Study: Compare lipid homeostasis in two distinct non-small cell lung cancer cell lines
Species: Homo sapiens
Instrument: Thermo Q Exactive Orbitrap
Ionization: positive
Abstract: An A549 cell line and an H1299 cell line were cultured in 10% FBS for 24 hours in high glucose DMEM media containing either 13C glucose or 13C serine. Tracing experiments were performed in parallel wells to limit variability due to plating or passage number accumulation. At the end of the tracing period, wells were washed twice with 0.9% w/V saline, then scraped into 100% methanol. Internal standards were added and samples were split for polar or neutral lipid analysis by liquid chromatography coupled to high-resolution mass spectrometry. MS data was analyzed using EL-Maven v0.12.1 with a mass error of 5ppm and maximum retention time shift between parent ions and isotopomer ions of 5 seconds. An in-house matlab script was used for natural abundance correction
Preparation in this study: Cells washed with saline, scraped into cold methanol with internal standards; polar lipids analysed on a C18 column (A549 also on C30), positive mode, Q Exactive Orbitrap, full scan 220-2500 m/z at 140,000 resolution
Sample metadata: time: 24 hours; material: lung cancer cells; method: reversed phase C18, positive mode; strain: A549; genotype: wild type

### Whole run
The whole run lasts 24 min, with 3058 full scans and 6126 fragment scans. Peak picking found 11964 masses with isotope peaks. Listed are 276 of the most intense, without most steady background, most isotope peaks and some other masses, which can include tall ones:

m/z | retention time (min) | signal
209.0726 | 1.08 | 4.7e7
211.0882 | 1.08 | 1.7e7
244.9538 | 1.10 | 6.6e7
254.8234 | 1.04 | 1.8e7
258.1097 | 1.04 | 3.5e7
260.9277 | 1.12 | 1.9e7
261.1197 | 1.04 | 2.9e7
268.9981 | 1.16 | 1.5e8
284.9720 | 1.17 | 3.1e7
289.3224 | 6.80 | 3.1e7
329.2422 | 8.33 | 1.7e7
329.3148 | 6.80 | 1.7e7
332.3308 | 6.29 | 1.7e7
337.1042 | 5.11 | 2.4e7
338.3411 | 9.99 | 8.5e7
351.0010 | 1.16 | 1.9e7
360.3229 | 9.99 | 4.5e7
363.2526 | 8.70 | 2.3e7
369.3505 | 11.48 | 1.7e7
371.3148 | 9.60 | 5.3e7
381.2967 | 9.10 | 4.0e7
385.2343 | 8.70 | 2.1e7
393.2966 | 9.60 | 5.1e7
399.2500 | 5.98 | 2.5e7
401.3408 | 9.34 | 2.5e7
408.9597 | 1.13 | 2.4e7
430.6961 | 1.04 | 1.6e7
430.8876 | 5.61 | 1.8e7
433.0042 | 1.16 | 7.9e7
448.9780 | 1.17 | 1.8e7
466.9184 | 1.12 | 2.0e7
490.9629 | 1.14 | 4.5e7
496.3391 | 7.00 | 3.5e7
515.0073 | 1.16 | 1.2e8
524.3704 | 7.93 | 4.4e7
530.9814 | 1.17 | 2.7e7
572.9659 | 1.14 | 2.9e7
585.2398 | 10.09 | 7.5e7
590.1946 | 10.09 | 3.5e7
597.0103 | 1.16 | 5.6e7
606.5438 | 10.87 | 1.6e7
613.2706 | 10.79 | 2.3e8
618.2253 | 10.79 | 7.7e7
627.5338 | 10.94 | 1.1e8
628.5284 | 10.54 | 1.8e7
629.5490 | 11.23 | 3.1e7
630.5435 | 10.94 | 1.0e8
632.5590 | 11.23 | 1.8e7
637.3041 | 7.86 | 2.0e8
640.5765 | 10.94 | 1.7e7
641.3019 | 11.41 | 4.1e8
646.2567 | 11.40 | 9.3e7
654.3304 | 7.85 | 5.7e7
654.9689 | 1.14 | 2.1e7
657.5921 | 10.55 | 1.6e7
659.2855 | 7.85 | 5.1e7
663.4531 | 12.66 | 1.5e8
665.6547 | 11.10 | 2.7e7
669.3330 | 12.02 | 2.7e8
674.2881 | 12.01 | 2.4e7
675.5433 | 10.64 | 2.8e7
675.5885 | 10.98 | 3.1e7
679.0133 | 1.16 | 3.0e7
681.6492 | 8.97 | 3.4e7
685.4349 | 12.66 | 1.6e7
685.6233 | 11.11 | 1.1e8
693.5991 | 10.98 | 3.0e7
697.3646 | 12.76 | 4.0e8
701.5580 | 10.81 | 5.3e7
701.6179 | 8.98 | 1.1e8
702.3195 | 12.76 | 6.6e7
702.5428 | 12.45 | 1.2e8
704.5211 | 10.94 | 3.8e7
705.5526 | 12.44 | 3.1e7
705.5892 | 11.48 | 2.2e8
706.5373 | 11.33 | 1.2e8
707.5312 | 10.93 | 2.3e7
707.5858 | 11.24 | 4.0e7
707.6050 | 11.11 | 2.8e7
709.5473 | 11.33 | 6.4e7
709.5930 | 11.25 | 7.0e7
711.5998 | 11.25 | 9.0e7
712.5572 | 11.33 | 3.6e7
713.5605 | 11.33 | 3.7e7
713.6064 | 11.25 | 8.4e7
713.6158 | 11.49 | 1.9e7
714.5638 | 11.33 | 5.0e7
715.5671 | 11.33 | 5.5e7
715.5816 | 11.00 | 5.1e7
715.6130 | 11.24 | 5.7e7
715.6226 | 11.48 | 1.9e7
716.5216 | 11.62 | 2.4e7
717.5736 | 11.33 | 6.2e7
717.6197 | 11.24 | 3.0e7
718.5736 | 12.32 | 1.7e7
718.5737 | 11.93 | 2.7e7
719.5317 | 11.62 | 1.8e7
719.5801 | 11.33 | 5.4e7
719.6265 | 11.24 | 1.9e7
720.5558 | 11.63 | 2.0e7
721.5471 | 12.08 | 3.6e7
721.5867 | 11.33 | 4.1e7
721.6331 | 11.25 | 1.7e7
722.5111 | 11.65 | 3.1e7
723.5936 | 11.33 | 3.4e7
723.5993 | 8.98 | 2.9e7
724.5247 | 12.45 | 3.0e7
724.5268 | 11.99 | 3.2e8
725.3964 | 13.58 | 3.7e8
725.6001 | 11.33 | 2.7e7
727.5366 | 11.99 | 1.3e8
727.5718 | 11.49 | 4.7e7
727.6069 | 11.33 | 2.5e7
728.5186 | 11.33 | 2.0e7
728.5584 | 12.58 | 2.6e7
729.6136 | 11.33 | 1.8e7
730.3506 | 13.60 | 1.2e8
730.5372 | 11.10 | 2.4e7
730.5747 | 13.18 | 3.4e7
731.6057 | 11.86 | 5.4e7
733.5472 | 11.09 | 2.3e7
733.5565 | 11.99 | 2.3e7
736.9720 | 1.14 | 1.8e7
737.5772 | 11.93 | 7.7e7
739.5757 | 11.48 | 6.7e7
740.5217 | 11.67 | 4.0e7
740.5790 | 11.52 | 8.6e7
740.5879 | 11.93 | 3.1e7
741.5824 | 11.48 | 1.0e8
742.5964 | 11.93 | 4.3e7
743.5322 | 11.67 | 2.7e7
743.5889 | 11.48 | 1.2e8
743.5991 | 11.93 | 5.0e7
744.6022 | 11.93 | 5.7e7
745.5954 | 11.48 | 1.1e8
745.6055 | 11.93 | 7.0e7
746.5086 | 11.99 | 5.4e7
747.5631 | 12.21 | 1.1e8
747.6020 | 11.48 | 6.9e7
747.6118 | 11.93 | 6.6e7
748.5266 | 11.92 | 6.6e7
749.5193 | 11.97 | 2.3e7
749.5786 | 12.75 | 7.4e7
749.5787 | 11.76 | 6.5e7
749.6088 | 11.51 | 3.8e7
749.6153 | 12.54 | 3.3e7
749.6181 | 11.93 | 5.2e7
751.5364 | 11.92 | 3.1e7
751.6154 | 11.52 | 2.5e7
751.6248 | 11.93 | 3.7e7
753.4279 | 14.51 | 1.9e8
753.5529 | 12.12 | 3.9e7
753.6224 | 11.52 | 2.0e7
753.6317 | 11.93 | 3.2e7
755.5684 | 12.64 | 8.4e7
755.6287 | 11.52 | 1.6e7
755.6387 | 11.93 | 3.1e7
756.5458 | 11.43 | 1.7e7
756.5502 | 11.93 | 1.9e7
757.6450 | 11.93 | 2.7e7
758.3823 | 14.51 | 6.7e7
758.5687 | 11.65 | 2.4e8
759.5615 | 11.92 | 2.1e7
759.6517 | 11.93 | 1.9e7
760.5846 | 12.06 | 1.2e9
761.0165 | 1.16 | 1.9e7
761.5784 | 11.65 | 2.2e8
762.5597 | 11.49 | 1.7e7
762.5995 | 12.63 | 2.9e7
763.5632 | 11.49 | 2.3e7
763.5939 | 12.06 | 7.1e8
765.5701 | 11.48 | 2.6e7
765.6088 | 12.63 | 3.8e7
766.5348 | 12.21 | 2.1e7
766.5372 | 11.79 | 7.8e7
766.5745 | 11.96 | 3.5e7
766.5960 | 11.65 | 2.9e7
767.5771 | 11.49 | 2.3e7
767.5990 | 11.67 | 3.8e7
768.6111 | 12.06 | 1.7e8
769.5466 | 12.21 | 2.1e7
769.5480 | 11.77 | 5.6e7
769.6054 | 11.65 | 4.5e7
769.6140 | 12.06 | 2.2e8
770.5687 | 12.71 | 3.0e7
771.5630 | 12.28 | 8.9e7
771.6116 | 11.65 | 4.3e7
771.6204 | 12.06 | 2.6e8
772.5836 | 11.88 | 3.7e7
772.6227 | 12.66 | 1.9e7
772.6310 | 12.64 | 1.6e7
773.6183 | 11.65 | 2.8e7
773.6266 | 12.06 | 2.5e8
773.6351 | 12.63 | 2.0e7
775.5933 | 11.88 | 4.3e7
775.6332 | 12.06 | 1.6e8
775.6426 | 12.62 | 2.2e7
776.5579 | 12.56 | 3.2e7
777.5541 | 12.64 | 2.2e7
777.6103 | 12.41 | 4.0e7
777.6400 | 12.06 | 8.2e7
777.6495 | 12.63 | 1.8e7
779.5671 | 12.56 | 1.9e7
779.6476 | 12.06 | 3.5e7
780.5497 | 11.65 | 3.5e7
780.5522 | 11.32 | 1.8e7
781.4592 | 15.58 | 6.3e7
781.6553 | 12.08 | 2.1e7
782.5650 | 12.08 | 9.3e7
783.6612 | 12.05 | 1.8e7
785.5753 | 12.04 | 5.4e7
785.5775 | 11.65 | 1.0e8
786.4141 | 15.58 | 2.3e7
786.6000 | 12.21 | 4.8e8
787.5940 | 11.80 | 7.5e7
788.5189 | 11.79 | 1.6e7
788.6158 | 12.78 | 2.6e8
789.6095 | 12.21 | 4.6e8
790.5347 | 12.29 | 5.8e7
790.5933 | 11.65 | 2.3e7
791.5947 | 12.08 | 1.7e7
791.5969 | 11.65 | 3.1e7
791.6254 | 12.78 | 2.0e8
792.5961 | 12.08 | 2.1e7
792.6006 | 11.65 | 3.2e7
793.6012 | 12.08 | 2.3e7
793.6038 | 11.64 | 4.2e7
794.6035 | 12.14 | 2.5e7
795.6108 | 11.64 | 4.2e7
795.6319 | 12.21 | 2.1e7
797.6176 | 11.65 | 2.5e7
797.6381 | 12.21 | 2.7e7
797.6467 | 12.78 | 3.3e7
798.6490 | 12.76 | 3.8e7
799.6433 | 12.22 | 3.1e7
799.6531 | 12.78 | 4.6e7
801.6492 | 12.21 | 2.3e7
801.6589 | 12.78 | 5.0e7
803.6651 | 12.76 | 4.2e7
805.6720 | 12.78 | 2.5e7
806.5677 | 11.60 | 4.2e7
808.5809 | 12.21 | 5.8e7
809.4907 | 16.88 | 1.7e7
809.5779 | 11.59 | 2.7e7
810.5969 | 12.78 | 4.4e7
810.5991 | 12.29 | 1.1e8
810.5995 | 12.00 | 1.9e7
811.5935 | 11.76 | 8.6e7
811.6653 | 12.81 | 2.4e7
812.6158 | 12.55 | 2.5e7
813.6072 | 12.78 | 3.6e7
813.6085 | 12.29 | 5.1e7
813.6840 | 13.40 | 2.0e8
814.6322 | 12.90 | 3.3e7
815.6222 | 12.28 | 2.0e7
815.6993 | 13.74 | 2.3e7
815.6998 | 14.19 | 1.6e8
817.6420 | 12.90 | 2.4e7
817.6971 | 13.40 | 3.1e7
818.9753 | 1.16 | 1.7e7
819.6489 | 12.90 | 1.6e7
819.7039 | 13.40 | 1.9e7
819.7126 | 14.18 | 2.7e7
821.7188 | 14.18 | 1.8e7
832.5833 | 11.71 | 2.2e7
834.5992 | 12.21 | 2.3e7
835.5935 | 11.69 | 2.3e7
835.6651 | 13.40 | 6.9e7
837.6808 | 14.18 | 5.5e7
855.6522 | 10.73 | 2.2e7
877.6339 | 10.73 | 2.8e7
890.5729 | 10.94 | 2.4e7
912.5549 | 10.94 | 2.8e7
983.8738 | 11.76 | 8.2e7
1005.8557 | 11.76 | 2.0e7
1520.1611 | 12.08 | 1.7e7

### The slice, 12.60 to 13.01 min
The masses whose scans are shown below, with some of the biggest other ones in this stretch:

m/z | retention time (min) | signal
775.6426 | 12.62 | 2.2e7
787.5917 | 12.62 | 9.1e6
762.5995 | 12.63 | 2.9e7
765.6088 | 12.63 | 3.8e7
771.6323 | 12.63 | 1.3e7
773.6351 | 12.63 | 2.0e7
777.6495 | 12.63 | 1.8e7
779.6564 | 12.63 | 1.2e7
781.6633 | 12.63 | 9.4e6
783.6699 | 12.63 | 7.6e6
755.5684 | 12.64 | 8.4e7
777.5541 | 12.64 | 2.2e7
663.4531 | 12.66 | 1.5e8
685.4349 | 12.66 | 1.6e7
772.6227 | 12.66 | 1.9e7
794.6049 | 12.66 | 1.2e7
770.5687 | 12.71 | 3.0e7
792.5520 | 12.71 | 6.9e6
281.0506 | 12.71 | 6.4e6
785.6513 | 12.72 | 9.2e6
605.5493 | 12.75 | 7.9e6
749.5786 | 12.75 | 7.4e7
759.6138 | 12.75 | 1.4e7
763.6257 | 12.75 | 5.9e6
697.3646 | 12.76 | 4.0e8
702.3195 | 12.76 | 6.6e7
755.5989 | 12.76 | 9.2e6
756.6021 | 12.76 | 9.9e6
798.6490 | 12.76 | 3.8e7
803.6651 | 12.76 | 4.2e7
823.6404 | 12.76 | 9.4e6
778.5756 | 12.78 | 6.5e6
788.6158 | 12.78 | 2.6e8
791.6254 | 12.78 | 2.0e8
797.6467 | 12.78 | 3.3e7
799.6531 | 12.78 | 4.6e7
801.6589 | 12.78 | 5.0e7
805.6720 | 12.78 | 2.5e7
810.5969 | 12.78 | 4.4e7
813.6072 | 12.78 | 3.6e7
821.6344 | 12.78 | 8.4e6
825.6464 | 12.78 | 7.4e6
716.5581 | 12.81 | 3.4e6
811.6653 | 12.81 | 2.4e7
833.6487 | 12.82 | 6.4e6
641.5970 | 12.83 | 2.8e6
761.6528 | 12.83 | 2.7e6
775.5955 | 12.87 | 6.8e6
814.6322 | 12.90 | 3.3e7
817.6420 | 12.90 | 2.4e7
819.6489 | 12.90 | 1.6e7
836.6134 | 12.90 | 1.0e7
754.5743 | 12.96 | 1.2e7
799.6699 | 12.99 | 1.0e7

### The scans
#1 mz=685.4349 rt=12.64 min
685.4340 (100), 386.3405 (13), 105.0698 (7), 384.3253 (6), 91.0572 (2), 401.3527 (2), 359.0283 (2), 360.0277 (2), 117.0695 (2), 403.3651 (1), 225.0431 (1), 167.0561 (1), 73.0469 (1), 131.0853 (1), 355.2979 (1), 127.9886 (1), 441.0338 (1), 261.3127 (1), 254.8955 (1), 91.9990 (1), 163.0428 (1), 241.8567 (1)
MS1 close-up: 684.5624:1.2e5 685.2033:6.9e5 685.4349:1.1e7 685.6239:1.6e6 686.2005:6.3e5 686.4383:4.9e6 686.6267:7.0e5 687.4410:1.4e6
Composition C42H63NaO4P+; not identified further. Another ion of the same compound would help confirm this.

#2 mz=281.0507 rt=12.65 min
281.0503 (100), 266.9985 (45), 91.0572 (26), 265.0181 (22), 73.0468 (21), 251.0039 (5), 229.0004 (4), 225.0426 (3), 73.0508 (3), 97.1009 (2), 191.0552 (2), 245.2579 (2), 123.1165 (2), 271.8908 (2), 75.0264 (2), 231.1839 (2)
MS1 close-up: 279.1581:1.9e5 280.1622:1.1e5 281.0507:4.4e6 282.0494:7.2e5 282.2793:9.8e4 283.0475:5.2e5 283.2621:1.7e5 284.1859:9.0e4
Likely siloxane background ion. Confidence 0.95.

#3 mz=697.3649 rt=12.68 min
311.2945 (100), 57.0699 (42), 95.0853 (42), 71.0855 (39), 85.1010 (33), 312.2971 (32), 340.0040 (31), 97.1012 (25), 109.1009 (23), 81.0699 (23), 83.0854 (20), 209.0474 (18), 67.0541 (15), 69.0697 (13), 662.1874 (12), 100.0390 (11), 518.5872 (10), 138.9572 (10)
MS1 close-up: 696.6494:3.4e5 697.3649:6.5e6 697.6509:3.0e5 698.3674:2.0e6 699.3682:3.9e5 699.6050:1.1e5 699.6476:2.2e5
By mass alone: 109.1009 C8H13+, 100.0390 C4H6NO2+, 97.1012 C7H13+, 95.0853 C7H11+, 85.1010 C6H13+, 83.0854 C6H11+, 81.0699 C6H9+, 71.0855 C5H11+, 69.0697 C5H9+, 67.0541 C5H7+, 57.0699 C4H9+.

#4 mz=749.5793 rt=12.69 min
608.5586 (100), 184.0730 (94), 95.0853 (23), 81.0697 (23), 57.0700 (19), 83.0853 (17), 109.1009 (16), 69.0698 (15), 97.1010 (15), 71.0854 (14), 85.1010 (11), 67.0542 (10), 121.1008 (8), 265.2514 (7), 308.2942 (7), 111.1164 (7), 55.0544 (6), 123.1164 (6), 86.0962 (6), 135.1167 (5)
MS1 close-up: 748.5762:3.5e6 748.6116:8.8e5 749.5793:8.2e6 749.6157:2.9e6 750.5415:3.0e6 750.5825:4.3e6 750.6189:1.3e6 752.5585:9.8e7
Ion formula probably C40H82N2O8P+. Confidence 0.51.
Peaks:
55.0544 C4H7+
57.0700 C4H9+
67.0542 C5H7+
69.0698 C5H9+
71.0854 C5H11+
81.0697 C6H9+
83.0853 C6H11+
85.1010 C6H13+
86.0962 C5H12N+
95.0853 C7H11+
97.1010 C7H13+
109.1009 C8H13+
111.1164 C8H15+
121.1008 C9H13+
123.1164 C9H15+
135.1167 C10H15+
184.0730 C5H15NO4P+
265.2514 C18H33O+
308.2942 C20H38NO+
608.5586 C38H74NO4+

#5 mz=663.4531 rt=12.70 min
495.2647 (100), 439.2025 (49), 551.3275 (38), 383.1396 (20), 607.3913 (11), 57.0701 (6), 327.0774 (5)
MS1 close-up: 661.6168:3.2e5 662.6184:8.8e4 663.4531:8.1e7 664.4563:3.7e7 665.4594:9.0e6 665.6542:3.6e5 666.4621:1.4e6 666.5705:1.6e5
Level 2: Tris(2,4-di-tert-butylphenyl)phosphate | C42H63O4P | [M+H]+ | CC(C)(C)c1ccc(OP(=O)(Oc2ccc(C(C)(C)C)cc2C(C)(C)C)Oc2ccc(C(C)(C)C)cc2C(C)(C)C)c(C(C)(C)C)c1. (Organic acids and derivatives / Organic phosphoric acids and derivatives).
Peaks:
383.1396 C22H24O4P+
439.2025 C26H32O4P+
495.2647 C30H40O4P+
551.3275 C34H48O4P+
607.3913 C38H56O4P+

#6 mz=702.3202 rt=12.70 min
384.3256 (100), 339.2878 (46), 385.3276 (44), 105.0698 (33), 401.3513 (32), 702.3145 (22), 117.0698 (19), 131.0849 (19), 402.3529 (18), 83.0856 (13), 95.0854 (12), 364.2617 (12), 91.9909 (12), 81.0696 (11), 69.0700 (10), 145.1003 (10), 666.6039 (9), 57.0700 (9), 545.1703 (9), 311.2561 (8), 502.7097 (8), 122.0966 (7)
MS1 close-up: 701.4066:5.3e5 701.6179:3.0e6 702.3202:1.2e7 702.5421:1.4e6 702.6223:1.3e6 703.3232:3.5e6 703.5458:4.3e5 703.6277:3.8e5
Tentative formulas, best first: C39H48N3O7S+, score 0.11. By mass alone: 145.1003 C11H13+, 131.0849 C10H11+, 122.0966 C8H12N+, 117.0698 C9H9+, 105.0698 C8H9+, 95.0854 C7H11+, 83.0856 C6H11+, 81.0696 C6H9+, 69.0700 C5H9+, 57.0700 C4H9+.

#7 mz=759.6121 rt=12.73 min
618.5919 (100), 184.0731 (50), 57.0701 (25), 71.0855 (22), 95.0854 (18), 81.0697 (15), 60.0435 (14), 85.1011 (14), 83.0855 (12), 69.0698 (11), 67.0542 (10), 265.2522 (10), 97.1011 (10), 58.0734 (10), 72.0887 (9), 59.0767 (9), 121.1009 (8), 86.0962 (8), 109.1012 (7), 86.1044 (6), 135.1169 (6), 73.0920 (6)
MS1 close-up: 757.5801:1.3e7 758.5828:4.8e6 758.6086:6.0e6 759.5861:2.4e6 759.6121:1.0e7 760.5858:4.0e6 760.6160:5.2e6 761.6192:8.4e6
Precursor loses C2H8NO4P to 618.5919. By mass alone: 135.1169 C10H15+, 121.1009 C9H13+, 109.1012 C8H13+, 97.1011 C7H13+, 95.0854 C7H11+, 86.0962 C5H12N+, 85.1011 C6H13+, 83.0855 C6H11+, 81.0697 C6H9+, 71.0855 C5H11+, 69.0698 C5H9+, 67.0542 C5H7+, 57.0701 C4H9+.

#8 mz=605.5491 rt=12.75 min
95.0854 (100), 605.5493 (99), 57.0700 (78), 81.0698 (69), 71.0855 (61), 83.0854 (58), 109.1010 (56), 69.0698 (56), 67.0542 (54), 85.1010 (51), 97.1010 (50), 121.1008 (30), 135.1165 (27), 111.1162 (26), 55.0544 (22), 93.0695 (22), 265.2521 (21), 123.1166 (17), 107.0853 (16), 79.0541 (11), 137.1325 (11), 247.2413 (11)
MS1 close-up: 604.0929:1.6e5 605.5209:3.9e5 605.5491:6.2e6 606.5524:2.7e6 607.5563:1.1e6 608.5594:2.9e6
Composition C39H73O4+; not identified further. Confidence 1.00. Likely class: Glycerolipids.
Peaks:
55.0544 C4H7+
57.0700 C4H9+
67.0542 C5H7+
69.0698 C5H9+
71.0855 C5H11+
79.0541 C6H7+
81.0698 C6H9+
83.0854 C6H11+
85.1010 C6H13+
93.0695 C7H9+
95.0854 C7H11+
97.1010 C7H13+
107.0853 C8H11+
109.1010 C8H13+
111.1162 C8H15+
121.1008 C9H13+
123.1166 C9H15+
135.1165 C10H15+
137.1325 C10H17+
247.2413 C18H31+
265.2521 C18H33O+
605.5493 C39H73O4+ (precursor)

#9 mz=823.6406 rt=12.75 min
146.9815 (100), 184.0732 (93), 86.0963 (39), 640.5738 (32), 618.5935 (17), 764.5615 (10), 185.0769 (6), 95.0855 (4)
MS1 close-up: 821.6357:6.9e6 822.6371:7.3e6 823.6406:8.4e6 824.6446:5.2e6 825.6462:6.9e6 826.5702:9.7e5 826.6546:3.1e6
Composition C48H89NO7P+; not identified further. Confidence 0.96. Likely class: Glycerophospholipids. The selected precursor is its M+1 isotope peak.

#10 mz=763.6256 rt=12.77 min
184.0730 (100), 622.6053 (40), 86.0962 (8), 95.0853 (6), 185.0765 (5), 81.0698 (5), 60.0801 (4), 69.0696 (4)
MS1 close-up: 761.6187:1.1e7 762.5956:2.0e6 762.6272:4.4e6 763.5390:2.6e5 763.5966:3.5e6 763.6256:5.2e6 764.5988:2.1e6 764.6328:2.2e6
Precursor loses C2H8NO4P to 622.6053. By mass alone: 95.0853 C7H11+, 86.0962 C5H12N+.

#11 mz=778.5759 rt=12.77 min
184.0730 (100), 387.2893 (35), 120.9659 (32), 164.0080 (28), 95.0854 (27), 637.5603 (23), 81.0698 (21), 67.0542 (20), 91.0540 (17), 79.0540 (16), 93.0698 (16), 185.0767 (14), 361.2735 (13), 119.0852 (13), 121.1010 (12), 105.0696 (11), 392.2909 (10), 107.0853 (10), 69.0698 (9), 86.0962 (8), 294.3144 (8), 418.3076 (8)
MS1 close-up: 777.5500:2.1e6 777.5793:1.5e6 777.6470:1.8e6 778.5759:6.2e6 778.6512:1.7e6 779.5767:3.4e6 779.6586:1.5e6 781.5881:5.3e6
Ion formula probably C45H81NO7P+. Confidence 0.58. Likely class: Glycerophospholipids.
Peaks:
67.0542 C5H7+
69.0698 C5H9+
79.0540 C6H7+
81.0698 C6H9+
86.0962 C5H12N+
91.0540 C7H7+
93.0698 C7H9+
95.0854 C7H11+
105.0696 C8H9+
107.0853 C8H11+
119.0852 C9H11+
121.1010 C9H13+
184.0730 C5H15NO4P+
294.3144 C20H40N+
361.2735 C23H37O3+
387.2893 C25H39O3+
392.2909 C20H43NO4P+
418.3076 C22H45NO4P+

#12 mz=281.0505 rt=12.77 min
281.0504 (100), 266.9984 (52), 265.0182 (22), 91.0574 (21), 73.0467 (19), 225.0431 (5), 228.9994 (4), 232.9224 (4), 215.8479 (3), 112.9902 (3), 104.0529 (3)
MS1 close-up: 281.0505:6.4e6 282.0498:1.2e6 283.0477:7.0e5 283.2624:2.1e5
Likely siloxane background ion. Confidence 0.95.

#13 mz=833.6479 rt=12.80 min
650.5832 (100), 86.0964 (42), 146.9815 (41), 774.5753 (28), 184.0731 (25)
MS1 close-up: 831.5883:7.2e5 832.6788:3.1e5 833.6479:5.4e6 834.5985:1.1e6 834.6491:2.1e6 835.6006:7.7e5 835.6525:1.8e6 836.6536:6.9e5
C47H91N2NaO6P+; most likely C47H91N2O6P as [M+Na]+. No structure assigned. Confidence 0.96. Likely class: Sphingolipids.
Peaks:
86.0964 C5H12N+
146.9815 C2H5NaO4P+
774.5753 C44H82NNaO6P+

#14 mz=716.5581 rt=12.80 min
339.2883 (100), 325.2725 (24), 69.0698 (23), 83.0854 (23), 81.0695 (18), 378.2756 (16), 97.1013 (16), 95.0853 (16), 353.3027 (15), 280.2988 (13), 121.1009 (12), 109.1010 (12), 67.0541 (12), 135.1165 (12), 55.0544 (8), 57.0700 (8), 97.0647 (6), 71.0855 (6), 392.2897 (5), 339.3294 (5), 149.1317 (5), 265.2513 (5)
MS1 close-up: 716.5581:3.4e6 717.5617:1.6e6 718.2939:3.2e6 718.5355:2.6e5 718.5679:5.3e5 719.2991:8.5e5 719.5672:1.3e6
C40H79NO7P+; most likely C40H78NO7P as [M+H]+. No structure assigned. Confidence 0.93. Likely class: Glycerophospholipids.
Peaks:
55.0544 C4H7+
57.0700 C4H9+
67.0541 C5H7+
69.0698 C5H9+
71.0855 C5H11+
81.0695 C6H9+
83.0854 C6H11+
95.0853 C7H11+
97.0647 C6H9O+
97.1013 C7H13+
109.1010 C8H13+
121.1009 C9H13+
135.1165 C10H15+
149.1317 C11H17+
265.2513 C18H33O+
280.2988 C19H38N+
325.2725 C20H37O3+
339.2883 C21H39O3+
378.2756 C19H41NO4P+

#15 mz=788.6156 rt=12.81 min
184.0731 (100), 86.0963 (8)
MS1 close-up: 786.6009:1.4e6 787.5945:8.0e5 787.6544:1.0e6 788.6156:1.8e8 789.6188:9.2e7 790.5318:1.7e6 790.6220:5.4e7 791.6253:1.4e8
Lipid PC 36:1 (C44H86NO8P, [M+H]+); chains and positions are not fixed. Confidence 0.96.
Peaks:
86.0963 C5H12N+
184.0731 C5H15NO4P+

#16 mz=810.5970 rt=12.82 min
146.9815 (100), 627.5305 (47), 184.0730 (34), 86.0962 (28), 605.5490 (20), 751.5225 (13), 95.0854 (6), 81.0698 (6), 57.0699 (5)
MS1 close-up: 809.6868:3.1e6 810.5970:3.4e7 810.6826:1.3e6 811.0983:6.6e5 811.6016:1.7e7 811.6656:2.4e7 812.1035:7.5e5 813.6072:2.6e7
Comes out with scan 15, and together they fit one molecule, C44H86NO8P, as [M+H]+ there and [M+Na]+ here. Without that clue: Ion formula probably C46H85NO8P+. A better scan would help confirm this.

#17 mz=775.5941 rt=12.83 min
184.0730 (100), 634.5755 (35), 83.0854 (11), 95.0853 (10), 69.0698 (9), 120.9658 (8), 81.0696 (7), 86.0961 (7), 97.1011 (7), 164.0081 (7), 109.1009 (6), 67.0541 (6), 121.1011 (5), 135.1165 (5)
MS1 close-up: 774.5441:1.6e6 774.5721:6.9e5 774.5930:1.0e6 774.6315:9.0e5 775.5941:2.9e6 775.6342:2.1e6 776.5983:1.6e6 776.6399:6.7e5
Precursor loses C2H8NO4P to 634.5755. By mass alone: 109.1009 C8H13+, 97.1011 C7H13+, 95.0853 C7H11+, 86.0961 C5H12N+, 83.0854 C6H11+, 81.0696 C6H9+, 69.0698 C5H9+, 67.0541 C5H7+.

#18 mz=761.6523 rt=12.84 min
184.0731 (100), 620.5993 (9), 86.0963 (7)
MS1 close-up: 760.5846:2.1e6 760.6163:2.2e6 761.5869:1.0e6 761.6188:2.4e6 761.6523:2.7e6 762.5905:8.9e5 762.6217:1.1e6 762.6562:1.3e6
C43H90N2O6P+; most likely C43H89N2O6P as [M+H]+. No structure assigned. Confidence 0.87. The spectrum may be mixed.
Peaks:
86.0963 C5H12N+
184.0731 C5H15NO4P+

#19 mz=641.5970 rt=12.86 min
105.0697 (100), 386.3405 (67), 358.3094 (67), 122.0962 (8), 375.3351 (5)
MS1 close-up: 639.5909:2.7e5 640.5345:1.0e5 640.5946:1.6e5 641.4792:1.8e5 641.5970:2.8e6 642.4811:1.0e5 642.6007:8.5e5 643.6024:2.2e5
C42H77N2O2+; most likely C42H76N2O2 as [M+H]+. No structure assigned. Confidence 0.91.
Ranked candidates for C42H76N2O2 [M+H]+:
0.21 CCCCCCCCCCCCCCCCCC(=O)NCc1cccc(CNC(=O)CCCCCCCCCCCCCCC)c1 (in silico)
0.79 not listed
Peaks:
105.0697 C8H9+
122.0962 C8H12N+
358.3094 C24H40NO+
375.3351 C24H43N2O+
386.3405 C26H44NO+

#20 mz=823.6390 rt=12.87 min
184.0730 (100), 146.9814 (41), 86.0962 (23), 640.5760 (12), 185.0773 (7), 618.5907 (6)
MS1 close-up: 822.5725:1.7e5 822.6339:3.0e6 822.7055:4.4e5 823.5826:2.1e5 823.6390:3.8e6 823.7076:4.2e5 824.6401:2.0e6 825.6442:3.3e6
Lipid PC O-40:5 (C48H88NO7P, [M+H]+); chains and positions are not fixed. The selected precursor is its M+1 isotope peak. Confidence 0.93.

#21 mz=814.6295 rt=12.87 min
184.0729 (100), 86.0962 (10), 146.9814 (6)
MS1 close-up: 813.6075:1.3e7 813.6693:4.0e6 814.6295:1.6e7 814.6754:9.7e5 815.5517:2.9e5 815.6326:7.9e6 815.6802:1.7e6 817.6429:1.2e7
C46H89NO8P+; most likely C46H88NO8P as [M+H]+. No structure assigned. Confidence 0.99.
Peaks:
86.0962 C5H12N+
184.0729 C5H15NO4P+

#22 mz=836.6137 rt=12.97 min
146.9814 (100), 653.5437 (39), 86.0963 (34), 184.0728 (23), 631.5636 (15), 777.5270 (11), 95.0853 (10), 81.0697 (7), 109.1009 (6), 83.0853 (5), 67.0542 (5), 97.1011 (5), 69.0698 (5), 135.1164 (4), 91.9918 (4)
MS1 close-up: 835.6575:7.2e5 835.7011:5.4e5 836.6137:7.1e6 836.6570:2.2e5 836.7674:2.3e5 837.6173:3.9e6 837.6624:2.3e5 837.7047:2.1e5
Appears at about the same time as scan 21, and together they fit one molecule, C46H88NO8P, as [M+H]+ there and [M+Na]+ here. That would make the ion C46H88NNaO8P+.
Peaks:
67.0542 C5H7+
69.0698 C5H9+
81.0697 C6H9+
83.0853 C6H11+
86.0963 C5H12N+
95.0853 C7H11+
97.1011 C7H13+
109.1009 C8H13+
135.1164 C10H15+
146.9814 C2H5NaO4P+

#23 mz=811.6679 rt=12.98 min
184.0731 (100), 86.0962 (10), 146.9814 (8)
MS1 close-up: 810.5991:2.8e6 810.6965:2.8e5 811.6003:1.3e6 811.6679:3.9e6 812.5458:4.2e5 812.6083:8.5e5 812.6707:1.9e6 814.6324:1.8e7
Appears at about the same time as scan 13, and together they fit one molecule, C47H91N2O6P, as [M+Na]+ there and [M+H]+ here. Likely the lipid SM 42:3;O2 (C47H91N2O6P, [M+H]+). Confidence 0.76.
Peaks:
86.0962 C5H12N+
184.0731 C5H15NO4P+

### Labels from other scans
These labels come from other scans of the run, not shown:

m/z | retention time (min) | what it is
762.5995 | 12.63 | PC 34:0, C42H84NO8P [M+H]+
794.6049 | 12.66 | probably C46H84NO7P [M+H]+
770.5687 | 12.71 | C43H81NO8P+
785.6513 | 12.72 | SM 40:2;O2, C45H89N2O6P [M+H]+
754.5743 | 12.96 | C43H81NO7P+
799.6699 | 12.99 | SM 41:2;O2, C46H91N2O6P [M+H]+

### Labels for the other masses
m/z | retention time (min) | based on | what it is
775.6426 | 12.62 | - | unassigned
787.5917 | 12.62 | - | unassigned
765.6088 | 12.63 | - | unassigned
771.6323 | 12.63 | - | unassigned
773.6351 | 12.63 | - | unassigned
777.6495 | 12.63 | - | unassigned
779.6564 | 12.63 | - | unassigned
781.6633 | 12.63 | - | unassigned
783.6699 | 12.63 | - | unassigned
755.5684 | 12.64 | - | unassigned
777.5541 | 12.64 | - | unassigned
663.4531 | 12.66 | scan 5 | putatively Tris(2,4-di-tert-butylphenyl)phosphate, C42H63O4P [M+H]+, usually a lab contaminant
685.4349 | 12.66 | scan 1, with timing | probably [M+Na]+ of the molecule that gives 663.4531 (putatively Tris(2,4-di-tert-butylphenyl)phosphate), usually a lab contaminant
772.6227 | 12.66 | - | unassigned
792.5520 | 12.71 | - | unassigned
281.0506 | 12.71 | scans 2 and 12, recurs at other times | probably a siloxane background ion (perhaps background, or a peak's tail)
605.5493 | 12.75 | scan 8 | C39H73O4+
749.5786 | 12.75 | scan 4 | tentatively C40H82N2O8P+
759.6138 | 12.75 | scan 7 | unassigned
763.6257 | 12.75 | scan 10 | unassigned
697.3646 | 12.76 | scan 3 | unassigned
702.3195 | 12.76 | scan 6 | unassigned
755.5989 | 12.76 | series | likely a PEG-type polymer or detergent, in a series with steps of C2H4O
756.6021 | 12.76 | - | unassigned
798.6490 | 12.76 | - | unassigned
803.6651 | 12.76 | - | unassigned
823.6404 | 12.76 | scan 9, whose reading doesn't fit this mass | unassigned
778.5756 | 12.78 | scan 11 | tentatively C45H81NO7P+
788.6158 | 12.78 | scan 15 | PC 36:1, C44H86NO8P [M+H]+
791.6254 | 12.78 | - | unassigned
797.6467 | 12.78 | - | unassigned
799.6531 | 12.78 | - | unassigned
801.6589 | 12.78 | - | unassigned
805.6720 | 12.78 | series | likely a PEG-type polymer or detergent, in a series with steps of C2H4O
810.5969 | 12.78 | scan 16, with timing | tentatively C46H85NO8P+, though it may just be [M+Na]+ of the molecule that gives 788.6158 (PC 36:1)
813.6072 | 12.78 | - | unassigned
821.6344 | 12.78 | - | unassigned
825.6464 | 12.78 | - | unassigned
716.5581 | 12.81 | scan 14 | probably C40H78NO7P [M+H]+
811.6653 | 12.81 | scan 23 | likely SM 42:3;O2, C47H91N2O6P [M+H]+
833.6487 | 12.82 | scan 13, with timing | probably [M+Na]+ of the molecule that gives 811.6653 (likely SM 42:3;O2)
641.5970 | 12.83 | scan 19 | probably C42H76N2O2 [M+H]+
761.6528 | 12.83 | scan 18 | probably C43H89N2O6P [M+H]+ (the spectrum may be mixed)
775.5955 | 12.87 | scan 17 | unassigned
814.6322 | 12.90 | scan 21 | probably C46H88NO8P [M+H]+
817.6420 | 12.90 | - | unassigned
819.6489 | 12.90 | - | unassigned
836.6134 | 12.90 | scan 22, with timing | probably [M+Na]+ of the molecule that gives 814.6322 (C46H88NO8P)

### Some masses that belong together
- At 12.66 min, 2 masses probably come from one molecule, putatively Tris(2,4-di-tert-butylphenyl)phosphate (C42H63O4P), usually a lab contaminant: 663.4531 [M+H]+ and 685.4349 [M+Na]+.
- At 12.81 min, 2 masses probably come from one molecule, likely SM 42:3;O2 (C47H91N2O6P): 811.6653 [M+H]+ and 833.6487 [M+Na]+.
- At 12.90 min, 2 masses probably come from one molecule, C46H88NO8P: 814.6322 [M+H]+ and 836.6134 [M+Na]+.